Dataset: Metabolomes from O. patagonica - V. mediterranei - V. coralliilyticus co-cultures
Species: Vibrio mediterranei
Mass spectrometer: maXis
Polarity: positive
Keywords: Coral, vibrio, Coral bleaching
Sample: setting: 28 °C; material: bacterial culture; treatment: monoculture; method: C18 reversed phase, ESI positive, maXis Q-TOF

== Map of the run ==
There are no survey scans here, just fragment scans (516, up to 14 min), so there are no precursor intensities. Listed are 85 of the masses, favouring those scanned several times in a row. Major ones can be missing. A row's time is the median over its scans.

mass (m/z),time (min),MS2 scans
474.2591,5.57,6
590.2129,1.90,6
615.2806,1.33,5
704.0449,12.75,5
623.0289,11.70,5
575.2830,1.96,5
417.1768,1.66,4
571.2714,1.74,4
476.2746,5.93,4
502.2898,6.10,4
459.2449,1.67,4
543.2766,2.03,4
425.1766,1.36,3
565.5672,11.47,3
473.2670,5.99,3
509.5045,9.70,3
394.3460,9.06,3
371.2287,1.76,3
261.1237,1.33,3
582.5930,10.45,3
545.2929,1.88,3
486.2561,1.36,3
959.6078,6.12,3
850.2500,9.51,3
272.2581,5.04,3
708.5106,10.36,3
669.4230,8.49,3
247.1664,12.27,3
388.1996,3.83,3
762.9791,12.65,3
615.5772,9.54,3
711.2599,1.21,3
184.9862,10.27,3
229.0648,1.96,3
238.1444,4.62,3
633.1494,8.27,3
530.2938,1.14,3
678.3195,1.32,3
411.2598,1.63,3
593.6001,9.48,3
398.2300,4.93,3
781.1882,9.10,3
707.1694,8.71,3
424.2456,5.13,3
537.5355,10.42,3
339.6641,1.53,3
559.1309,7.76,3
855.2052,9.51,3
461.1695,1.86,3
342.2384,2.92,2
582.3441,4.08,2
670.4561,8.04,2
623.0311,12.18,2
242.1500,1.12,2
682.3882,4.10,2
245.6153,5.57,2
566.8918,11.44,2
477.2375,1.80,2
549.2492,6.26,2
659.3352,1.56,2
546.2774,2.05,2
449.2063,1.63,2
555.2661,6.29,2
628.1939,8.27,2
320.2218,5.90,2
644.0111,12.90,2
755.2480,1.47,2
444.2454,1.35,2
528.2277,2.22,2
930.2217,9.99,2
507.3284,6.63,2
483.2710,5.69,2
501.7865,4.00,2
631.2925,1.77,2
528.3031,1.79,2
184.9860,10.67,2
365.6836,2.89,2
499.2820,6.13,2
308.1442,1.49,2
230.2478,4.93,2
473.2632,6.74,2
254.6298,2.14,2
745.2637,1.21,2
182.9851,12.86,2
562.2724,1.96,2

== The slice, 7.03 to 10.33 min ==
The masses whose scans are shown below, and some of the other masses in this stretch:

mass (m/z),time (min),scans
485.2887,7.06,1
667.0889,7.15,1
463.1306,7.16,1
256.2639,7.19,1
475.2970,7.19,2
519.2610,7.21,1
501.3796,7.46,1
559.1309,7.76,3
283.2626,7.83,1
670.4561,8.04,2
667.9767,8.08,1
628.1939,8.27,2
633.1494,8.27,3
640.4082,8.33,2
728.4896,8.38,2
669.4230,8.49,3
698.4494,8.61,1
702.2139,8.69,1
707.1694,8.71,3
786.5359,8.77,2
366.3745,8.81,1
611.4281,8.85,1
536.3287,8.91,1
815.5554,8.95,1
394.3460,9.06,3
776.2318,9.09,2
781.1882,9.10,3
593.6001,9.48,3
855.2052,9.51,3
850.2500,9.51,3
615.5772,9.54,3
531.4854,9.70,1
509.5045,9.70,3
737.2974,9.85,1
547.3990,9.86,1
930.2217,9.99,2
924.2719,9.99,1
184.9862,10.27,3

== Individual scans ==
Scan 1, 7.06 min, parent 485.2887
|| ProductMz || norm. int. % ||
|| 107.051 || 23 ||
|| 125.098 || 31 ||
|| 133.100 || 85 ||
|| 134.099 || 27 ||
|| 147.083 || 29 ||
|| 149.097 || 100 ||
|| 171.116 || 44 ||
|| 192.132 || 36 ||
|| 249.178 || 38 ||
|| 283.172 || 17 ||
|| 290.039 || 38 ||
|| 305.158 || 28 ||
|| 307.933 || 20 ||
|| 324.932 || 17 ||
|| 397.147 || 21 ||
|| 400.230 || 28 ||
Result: [M+H]+ of C29H40O6, probably CCCc1ccc(C2OC(C(O)CO)C3OC(c4ccc(CCC)cc4)OC(CCC)C3O2)cc1. Some main peaks are unassigned, so the spectrum may be mixed.

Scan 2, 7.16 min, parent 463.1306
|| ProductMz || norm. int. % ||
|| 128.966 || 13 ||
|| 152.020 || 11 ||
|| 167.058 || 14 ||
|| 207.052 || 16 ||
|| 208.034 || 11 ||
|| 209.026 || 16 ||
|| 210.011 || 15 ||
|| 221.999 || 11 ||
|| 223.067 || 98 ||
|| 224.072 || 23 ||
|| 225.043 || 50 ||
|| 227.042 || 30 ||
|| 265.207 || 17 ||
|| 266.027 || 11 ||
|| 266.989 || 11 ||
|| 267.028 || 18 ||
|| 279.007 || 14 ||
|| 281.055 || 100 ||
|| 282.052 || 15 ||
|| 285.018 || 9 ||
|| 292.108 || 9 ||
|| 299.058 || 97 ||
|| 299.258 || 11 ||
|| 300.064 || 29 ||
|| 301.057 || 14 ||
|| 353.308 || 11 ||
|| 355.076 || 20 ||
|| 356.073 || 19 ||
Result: Tentative composition C23H22F3N2O3S+. Confidence 0.60.

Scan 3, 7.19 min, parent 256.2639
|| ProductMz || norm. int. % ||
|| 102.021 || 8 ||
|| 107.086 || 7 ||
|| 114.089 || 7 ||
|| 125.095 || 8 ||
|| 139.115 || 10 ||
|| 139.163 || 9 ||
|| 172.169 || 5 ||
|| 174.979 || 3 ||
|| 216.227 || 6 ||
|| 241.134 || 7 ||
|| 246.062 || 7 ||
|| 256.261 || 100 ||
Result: Tentative composition C16H34NO+. A better scan would help confirm this.

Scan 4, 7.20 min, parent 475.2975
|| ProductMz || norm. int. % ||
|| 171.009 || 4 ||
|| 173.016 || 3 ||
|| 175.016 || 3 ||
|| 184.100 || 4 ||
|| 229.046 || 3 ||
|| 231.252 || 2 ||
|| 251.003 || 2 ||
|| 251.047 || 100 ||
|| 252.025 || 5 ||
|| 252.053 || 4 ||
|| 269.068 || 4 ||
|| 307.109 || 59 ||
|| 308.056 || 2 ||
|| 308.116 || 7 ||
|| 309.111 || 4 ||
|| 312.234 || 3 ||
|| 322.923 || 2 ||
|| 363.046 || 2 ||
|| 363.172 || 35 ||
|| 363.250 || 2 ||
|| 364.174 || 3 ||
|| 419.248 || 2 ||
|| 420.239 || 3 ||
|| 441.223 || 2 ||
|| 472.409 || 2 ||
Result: Likely formula C28H43O4P ([M+H]+, ion C28H44O4P+). Confidence 0.86.

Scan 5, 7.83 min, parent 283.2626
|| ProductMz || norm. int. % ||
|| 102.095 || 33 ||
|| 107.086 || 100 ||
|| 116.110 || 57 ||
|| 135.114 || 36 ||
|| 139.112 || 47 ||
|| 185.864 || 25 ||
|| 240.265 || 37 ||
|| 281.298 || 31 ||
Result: Likely formula C18H34O2 ([M+H]+, ion C18H35O2+). Some main peaks are unassigned, so the spectrum may be mixed.

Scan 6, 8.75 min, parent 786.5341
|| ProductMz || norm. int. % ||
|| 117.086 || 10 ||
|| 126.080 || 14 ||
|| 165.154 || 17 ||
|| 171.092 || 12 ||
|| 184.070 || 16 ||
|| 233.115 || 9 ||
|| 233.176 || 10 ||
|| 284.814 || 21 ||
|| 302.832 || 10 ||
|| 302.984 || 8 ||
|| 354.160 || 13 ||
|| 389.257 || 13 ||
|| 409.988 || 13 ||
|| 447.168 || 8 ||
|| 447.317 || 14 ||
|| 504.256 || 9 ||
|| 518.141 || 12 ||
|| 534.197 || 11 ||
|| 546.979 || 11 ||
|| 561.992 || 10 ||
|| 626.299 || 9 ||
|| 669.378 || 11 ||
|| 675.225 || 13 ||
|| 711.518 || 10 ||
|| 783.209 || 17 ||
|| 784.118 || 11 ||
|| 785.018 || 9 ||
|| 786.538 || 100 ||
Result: Tentative composition C44H78NNaO7P+. Another ion of the same compound would help confirm this.

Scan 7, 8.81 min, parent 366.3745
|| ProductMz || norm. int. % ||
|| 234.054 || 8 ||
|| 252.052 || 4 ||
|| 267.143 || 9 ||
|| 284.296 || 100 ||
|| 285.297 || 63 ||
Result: Likely N-cyclohexyloctadecanamide, CCCCCCCCCCCCCCCCCC(=O)NC1CCCCC1 or a close isomer (C24H47NO, [M+H]+). A better scan would help confirm this. Confidence 0.73.

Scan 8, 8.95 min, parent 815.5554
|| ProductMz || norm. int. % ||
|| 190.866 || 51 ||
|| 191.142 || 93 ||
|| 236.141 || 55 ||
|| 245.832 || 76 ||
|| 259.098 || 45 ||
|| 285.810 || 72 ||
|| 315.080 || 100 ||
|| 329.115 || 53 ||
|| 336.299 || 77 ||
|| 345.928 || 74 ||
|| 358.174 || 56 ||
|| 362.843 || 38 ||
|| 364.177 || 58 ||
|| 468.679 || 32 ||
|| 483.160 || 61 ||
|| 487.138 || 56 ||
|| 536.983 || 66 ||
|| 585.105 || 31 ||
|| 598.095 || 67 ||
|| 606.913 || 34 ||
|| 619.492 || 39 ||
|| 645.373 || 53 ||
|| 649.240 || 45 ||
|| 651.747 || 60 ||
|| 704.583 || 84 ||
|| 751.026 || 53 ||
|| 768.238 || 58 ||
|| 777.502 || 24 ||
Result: Tentative composition C43H80N2O10P+.

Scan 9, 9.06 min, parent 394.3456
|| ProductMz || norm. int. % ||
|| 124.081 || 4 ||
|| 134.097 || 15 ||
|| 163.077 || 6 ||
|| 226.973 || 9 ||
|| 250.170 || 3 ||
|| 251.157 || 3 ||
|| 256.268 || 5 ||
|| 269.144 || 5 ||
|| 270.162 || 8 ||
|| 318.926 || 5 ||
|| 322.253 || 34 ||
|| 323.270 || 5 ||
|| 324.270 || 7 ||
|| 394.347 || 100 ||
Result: Tentatively DODPA, CC(C)(C)CC(C)(C)c1ccc(Nc2ccc(C(C)(C)CC(C)(C)C)cc2)cc1 (C28H43N, [M+H]+). Confidence 0.52.
Possible structures for C28H43N [M+H]+ (probability):
  DODPA, CC(C)(C)CC(C)(C)c1ccc(Nc2ccc(C(C)(C)CC(C)(C)C)cc2)cc1: 0.52
  not listed: 0.48

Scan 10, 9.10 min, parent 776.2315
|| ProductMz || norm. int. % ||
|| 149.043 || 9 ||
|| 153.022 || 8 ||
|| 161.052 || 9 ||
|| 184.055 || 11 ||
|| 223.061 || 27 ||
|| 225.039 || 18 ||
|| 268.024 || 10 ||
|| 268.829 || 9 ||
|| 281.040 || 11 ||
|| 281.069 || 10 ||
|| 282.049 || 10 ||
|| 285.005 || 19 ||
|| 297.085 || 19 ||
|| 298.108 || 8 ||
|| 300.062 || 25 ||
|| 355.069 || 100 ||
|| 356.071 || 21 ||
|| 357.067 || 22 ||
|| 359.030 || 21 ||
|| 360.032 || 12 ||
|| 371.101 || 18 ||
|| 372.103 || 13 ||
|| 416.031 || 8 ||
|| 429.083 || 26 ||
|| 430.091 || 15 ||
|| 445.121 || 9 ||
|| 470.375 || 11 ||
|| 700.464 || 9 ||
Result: Likely siloxane background ion. A better scan would help confirm this. Confidence 0.93.

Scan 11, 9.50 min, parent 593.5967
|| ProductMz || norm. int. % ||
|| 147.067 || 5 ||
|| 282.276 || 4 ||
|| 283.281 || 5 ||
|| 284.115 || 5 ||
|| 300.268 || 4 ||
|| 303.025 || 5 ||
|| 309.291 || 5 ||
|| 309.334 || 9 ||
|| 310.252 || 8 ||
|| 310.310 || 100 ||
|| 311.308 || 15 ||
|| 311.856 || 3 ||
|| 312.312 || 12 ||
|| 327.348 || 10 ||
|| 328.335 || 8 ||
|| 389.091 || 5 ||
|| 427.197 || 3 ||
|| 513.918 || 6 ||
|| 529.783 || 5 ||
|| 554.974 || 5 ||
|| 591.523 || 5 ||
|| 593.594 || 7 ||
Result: Tentative composition C38H77N2O2+. Confidence 0.61.
Possible structures for C38H76N2O2 [M+H]+ (probability):
  CCCCCCCCCCCCCCCCCC(=O)NCCNC(=O)CCCCCCCCCCCCCCCCC: 0.44
  CC(C)CCCCCCCCCCCCCCC(=O)NCCNC(=O)CCCCCCCCCCCCCCC(C)C: 0.04
  not listed: 0.52

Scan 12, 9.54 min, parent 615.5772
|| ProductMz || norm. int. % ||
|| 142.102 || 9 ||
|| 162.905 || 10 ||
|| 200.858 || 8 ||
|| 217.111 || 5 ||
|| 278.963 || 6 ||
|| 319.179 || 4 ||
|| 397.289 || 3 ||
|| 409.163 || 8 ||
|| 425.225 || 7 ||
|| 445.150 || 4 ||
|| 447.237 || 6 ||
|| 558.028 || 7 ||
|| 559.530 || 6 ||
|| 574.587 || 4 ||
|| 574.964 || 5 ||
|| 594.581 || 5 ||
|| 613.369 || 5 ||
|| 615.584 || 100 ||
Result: Tentative composition C38H76N2NaO2+. Another ion of the same compound would help confirm this.

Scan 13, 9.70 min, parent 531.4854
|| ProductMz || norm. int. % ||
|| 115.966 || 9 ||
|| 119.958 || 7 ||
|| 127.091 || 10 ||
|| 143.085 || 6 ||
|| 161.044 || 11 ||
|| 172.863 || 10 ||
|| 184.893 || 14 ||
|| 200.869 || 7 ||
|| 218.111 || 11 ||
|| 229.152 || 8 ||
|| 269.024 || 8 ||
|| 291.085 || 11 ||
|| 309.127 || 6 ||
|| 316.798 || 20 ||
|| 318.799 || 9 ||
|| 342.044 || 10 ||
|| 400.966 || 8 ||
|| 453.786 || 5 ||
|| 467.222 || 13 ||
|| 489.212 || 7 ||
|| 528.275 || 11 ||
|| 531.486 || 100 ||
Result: Ion formula C32H64N2NaO2+; adduct and structure open. Another ion of the same compound would help confirm this.

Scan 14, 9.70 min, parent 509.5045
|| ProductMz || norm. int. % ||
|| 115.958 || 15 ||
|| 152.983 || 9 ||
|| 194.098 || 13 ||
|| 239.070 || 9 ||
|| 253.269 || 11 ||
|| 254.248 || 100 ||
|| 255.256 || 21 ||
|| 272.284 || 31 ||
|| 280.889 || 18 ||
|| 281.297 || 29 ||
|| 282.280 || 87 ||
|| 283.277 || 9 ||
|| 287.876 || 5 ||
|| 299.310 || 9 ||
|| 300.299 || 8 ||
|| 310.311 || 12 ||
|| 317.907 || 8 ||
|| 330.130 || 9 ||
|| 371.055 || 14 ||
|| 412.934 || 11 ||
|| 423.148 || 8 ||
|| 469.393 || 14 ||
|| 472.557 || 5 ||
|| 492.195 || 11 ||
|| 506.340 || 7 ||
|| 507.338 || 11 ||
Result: Tentatively N-[2-(tetradecanoylamino)ethyl]hexadecanamide, CCCCCCCCCCCCCCCC(=O)NCCNC(=O)CCCCCCCCCCCCC or a related isomer (C32H64N2O2, [M+H]+). A better scan would help confirm this. Confidence 0.68.

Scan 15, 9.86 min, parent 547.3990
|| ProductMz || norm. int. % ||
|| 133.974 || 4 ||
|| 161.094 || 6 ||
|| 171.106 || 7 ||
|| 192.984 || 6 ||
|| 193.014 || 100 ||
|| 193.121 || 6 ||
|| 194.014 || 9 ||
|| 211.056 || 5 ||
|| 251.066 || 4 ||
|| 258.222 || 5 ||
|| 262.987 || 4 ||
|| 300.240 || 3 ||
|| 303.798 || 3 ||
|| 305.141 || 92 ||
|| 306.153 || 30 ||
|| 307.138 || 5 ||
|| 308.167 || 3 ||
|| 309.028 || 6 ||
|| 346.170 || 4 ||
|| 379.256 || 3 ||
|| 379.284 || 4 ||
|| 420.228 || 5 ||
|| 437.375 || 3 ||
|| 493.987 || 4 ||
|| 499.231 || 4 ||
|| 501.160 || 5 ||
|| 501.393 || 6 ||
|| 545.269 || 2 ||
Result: Likely formula C33H54O6 ([M+H]+, ion C33H55O6+). A better scan would help confirm this. Confidence 0.76.
Possible structures for C33H54O6 [M+H]+ (probability):
  Tris(2-ethylhexyl)trimellitate, CCCCC(CC)COC(=O)c1ccc(C(=O)OCC(CC)CCCC)c(C(=O)OCC(CC)CCCC)c1: 0.29
  trioctyl benzene-1,2,4-tricarboxylate, CCCCCCCCOC(=O)c1ccc(C(=O)OCCCCCCCC)c(C(=O)OCCCCCCCC)c1: 0.16
  not listed: 0.55

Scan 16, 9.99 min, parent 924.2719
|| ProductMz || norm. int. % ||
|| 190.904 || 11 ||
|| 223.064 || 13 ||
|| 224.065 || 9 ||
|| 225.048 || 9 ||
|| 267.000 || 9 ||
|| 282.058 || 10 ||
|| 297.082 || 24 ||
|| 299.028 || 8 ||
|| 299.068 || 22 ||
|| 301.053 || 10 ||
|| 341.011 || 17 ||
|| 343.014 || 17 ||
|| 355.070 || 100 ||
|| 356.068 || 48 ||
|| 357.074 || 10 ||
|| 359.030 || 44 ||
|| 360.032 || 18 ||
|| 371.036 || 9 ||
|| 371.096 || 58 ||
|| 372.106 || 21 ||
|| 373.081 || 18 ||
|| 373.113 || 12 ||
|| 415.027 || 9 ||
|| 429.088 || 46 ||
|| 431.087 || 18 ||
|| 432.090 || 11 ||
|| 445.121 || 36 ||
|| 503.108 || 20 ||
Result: Likely siloxane background ion. A better scan would help confirm this. Confidence 0.93.

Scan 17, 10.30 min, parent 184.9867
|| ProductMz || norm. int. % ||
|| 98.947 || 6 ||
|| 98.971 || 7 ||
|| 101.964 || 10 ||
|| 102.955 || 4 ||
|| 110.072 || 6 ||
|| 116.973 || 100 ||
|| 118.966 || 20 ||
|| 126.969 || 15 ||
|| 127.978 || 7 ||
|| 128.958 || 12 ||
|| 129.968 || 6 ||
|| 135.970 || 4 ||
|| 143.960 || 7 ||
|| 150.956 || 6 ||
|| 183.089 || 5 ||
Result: Likely inorganic or metal-containing ion. Confidence 0.80.

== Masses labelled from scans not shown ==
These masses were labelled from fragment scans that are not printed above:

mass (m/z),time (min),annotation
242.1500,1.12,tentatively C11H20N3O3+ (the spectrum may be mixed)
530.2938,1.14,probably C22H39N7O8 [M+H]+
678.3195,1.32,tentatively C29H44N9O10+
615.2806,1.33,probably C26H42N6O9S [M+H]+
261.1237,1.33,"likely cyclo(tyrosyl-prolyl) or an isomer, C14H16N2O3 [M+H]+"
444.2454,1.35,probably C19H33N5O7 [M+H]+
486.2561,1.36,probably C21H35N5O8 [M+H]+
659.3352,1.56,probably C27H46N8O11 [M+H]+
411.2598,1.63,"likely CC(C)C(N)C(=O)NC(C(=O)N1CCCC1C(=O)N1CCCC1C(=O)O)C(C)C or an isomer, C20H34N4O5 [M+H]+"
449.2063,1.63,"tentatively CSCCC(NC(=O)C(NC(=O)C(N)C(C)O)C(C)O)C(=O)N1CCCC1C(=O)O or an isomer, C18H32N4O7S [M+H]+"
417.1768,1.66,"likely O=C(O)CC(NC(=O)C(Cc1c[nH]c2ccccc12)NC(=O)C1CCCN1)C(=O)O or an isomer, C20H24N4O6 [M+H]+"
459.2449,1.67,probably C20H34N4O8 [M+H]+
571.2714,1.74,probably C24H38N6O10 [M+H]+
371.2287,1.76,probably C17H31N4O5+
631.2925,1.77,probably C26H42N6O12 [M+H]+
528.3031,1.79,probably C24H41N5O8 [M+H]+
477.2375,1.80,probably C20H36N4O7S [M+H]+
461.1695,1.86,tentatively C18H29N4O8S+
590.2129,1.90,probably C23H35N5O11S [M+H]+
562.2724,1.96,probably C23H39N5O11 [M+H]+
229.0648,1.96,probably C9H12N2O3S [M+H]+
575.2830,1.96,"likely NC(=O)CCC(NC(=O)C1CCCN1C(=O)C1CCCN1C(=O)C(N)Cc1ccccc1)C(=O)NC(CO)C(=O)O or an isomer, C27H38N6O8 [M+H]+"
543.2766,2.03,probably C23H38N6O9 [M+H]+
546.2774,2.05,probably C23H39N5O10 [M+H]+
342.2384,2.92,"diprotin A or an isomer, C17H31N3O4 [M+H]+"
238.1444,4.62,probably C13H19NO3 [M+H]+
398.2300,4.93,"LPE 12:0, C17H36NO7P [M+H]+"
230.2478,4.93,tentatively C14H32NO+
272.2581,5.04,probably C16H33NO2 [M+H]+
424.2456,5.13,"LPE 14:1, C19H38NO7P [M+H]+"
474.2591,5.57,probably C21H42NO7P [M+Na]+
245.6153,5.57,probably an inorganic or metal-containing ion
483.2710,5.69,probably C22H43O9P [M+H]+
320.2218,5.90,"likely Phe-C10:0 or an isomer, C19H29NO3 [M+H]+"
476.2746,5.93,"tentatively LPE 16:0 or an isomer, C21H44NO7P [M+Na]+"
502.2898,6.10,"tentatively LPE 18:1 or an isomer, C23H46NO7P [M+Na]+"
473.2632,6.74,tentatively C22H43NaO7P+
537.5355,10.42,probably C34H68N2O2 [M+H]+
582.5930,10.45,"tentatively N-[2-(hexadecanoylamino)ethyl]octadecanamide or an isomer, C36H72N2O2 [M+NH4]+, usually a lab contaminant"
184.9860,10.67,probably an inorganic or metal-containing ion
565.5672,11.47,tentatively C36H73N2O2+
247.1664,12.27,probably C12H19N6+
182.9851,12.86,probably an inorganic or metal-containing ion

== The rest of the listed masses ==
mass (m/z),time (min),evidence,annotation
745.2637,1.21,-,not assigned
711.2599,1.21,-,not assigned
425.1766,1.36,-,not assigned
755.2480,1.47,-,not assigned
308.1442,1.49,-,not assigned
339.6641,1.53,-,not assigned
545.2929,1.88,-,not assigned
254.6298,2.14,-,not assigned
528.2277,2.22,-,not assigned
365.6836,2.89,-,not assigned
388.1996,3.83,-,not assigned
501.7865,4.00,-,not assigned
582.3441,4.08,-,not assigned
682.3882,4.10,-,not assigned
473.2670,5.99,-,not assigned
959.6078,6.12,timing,probably [2M+H]+ of the molecule that gives 502.2898 (tentatively LPE 18:1 or an isomer)
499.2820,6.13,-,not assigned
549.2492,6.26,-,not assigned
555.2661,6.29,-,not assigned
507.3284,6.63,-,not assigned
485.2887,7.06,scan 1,"likely CCCc1ccc(C2OC(C(O)CO)C3OC(c4ccc(CCC)cc4)OC(CCC)C3O2)cc1, C29H40O6 [M+H]+ (the spectrum may be mixed)"
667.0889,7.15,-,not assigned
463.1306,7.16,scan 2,tentatively C23H22F3N2O3S+
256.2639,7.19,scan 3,tentatively C16H34NO+
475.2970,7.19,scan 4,probably C28H43O4P [M+H]+
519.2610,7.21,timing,probably [M+2Na-H]+ of the molecule that gives 475.2970 (C28H43O4P)
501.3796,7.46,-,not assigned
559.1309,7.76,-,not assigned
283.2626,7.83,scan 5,probably C18H34O2 [M+H]+ (the spectrum may be mixed)
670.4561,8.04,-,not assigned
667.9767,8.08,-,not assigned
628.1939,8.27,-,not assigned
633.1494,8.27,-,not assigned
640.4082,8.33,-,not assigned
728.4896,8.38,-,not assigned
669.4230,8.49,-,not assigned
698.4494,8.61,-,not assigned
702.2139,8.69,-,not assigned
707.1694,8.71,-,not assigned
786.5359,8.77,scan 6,tentatively C44H78NNaO7P+
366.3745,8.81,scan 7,"likely N-cyclohexyloctadecanamide or an isomer, C24H47NO [M+H]+, usually a lab contaminant"
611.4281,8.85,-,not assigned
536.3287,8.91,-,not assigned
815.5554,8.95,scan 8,tentatively C43H80N2O10P+
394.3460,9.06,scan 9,"tentatively DODPA, C28H43N [M+H]+, usually a lab contaminant"
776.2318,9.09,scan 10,probably a siloxane background ion
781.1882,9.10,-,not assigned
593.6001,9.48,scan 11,tentatively C38H77N2O2+
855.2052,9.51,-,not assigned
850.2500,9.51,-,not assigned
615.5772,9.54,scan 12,tentatively C38H76N2NaO2+
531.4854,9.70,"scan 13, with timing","probably [M+Na]+ of the molecule that gives 509.5045 (C32H64N2O2), usually a lab contaminant"
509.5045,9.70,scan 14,"tentatively N-[2-(tetradecanoylamino)ethyl]hexadecanamide or an isomer, C32H64N2O2 [M+H]+, usually a lab contaminant"
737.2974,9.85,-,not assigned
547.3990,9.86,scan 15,probably C33H54O6 [M+H]+
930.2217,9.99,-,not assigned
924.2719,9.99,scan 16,probably a siloxane background ion
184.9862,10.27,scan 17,probably an inorganic or metal-containing ion
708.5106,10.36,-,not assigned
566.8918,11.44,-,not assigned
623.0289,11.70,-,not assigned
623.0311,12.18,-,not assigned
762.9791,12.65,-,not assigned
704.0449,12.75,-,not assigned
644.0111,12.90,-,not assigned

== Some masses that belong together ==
- At 6.10 min, 2 masses probably come from one molecule, tentatively LPE 18:1 or an isomer (C23H46NO7P): 502.2898 [M+Na]+ and 959.6078 [2M+H]+.
- At 7.19 min, 2 masses probably come from one molecule, C28H43O4P: 475.2970 [M+H]+ and 519.2610 [M+2Na-H]+.
- At 9.70 min, 2 masses probably come from one molecule, tentatively N-[2-(tetradecanoylamino)ethyl]hexadecanamide or an isomer (C32H64N2O2), usually a lab contaminant: 509.5045 [M+H]+ and 531.4854 [M+Na]+.